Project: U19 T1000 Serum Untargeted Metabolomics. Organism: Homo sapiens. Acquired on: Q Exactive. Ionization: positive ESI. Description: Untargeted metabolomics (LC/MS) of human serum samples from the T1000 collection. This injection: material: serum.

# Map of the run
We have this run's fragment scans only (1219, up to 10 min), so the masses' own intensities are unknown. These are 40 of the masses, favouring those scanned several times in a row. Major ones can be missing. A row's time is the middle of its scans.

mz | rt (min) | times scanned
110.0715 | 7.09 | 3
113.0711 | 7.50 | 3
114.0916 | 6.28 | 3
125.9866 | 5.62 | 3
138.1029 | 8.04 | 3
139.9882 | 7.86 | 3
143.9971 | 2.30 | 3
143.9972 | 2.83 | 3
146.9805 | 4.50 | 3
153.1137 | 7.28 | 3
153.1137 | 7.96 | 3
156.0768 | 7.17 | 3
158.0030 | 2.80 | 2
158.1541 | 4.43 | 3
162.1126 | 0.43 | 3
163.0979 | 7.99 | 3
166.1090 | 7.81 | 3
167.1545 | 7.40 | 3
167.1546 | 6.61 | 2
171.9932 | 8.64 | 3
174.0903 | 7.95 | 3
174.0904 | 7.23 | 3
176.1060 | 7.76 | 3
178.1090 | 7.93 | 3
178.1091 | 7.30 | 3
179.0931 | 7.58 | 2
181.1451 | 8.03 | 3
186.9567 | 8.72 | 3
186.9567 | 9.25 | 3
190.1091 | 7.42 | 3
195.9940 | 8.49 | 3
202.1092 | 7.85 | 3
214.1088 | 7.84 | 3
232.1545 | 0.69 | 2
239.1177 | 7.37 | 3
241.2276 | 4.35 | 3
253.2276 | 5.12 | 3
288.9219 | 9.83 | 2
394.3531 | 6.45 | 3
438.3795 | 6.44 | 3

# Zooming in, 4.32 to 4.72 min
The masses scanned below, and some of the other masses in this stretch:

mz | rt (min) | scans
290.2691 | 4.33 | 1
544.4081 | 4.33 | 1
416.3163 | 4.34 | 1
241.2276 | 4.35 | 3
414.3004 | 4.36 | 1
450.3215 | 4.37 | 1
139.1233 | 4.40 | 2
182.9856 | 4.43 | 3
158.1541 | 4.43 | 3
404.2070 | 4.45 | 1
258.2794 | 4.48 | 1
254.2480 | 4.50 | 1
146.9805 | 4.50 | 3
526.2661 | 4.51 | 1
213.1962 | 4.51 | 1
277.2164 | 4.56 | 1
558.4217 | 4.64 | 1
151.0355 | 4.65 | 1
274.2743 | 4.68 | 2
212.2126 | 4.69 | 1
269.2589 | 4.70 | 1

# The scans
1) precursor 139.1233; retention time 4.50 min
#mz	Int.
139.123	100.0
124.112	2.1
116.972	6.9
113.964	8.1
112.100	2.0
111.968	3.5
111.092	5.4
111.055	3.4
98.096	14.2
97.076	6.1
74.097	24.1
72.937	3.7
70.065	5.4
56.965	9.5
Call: Best ion formula, uncertain: C8H15N2+. This spectrum alone may not be enough to confirm it.
Annotated peaks:
70.065: C4H8N+ (C4H7N lost)
74.097: C4H12N+ (C4H3N lost)
97.076: C5H9N2+ (C3H6 lost)
98.096: C6H12N+ (C2H3N lost)
111.092: C6H11N2+ (C2H4 lost)
139.123: C8H15N2+ (precursor)

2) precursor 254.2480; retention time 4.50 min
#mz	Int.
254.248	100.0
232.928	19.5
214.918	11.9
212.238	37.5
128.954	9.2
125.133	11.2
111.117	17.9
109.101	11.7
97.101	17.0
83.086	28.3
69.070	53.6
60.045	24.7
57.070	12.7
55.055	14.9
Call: C16H32NO+; most likely C16H31NO as [M+H]+. No structure assigned.
Candidates for C16H31NO [M+H]+, with the chance of each:
N-[(E)-tetradec-2-enyl]acetamide, CCCCCCCCCCCC=CCNC(C)=O (0.22)
other (0.78)
Annotated peaks:
55.055: C4H7+
57.070: C4H9+
60.045: C2H6NO+
69.070: C5H9+
83.086: C6H11+
97.101: C7H13+
109.101: C8H13+
111.117: C8H15+
125.133: C9H17+
212.238: C14H30N+ (C2H2O lost)
254.248: C16H32NO+ (precursor)

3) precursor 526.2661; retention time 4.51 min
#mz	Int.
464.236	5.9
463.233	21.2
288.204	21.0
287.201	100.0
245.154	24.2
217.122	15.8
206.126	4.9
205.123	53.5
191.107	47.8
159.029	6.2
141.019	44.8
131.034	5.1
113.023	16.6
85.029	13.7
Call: C26H40NO10+; most likely C26H36O10 as [M+NH4]+. No structure assigned.
Annotated peaks:
85.029: C4H5O2+
113.023: C5H5O3+
131.034: C5H7O4+
141.019: C6H5O4+
159.029: C6H7O5+
191.107: C12H15O2+
205.123: C13H17O2+
217.122: C14H17O2+
245.154: C16H21O2+
287.201: C19H27O2+
463.233: C25H35O8+ (CH5NO2 lost)

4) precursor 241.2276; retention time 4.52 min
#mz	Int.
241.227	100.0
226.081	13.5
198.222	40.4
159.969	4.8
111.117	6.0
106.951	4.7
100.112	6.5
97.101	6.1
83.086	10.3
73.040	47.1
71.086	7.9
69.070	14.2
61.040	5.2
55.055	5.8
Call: C14H29N2O+; most likely C14H28N2O as [M+H]+. No structure assigned.
Candidates for C14H28N2O [M+H]+, with the chance of each:
5,5-dipentyl-1,3-diazinan-2-one, CCCCCC1(CCCCC)CNC(=O)NC1 (0.08)
4-undecylimidazolidin-2-one, CCCCCCCCCCCC1CNC(=O)N1 (0.08)
other (0.84)
Annotated peaks:
55.055: C4H7+
69.070: C5H9+
71.086: C5H11+
73.040: C2H5N2O+
83.086: C6H11+
97.101: C7H13+
100.112: C6H14N+
111.117: C8H15+
198.222: C13H28N+ (HNCO lost)
241.227: C14H29N2O+ (precursor)

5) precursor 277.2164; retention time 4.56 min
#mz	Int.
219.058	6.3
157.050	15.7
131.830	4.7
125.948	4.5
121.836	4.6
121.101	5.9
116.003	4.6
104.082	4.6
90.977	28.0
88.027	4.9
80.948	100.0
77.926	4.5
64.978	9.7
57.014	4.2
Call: The ion is C18H29O2+. Another ion of the same compound would help confirm this. Some main peaks are unassigned, so the spectrum may be mixed.

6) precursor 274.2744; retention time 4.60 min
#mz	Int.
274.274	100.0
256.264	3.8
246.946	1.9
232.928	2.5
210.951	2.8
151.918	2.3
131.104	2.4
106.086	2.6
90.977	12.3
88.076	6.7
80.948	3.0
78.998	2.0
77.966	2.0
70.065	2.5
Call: The ion is C16H36NO2+. This scan alone may not settle the call.

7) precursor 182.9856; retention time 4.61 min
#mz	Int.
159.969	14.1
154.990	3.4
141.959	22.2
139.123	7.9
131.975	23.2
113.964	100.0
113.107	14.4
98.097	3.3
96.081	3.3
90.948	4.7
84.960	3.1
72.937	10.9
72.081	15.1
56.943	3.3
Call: Reads as inorganic or metal-containing ion.

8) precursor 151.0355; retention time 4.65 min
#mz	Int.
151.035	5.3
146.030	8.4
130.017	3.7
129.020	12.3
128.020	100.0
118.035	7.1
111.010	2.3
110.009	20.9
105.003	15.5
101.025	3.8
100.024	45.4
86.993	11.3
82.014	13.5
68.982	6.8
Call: Probably not a sample metabolite as such: magnesium adduct ion, MgC5H7N2O2+.

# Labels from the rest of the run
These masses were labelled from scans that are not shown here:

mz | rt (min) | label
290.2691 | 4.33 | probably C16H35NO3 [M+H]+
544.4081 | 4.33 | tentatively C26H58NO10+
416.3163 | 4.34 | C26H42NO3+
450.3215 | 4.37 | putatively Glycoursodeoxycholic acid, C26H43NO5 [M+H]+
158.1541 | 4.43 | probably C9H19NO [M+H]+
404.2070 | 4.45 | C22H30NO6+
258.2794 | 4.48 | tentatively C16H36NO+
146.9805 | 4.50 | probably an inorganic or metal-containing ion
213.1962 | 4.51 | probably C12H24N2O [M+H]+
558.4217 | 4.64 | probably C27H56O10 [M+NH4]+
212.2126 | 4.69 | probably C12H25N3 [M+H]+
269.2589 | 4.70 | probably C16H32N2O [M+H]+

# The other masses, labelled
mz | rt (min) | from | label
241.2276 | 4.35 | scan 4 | probably C14H28N2O [M+H]+
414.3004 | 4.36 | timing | probably [M+H-2H2O]+ of the molecule that gives 450.3215 (putatively Glycoursodeoxycholic acid)
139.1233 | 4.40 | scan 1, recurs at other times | tentatively C8H15N2+ (perhaps background, or a peak's tail)
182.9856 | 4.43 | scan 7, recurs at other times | probably an inorganic or metal-containing ion (perhaps background, or a peak's tail)
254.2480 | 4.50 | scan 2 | probably C16H31NO [M+H]+
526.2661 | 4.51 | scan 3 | probably C26H36O10 [M+NH4]+
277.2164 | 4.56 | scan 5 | probably C18H29O2+ (the spectrum may be mixed)
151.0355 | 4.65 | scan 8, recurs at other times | probably a magnesium adduct ion (perhaps background, or a peak's tail)
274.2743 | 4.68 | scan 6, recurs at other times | probably C16H36NO2+ (perhaps background, or a peak's tail)

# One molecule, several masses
- At 4.37 min, 2 masses probably come from one molecule, putatively Glycoursodeoxycholic acid (C26H43NO5): 450.3215 [M+H]+ and 414.3004 [M+H-2H2O]+.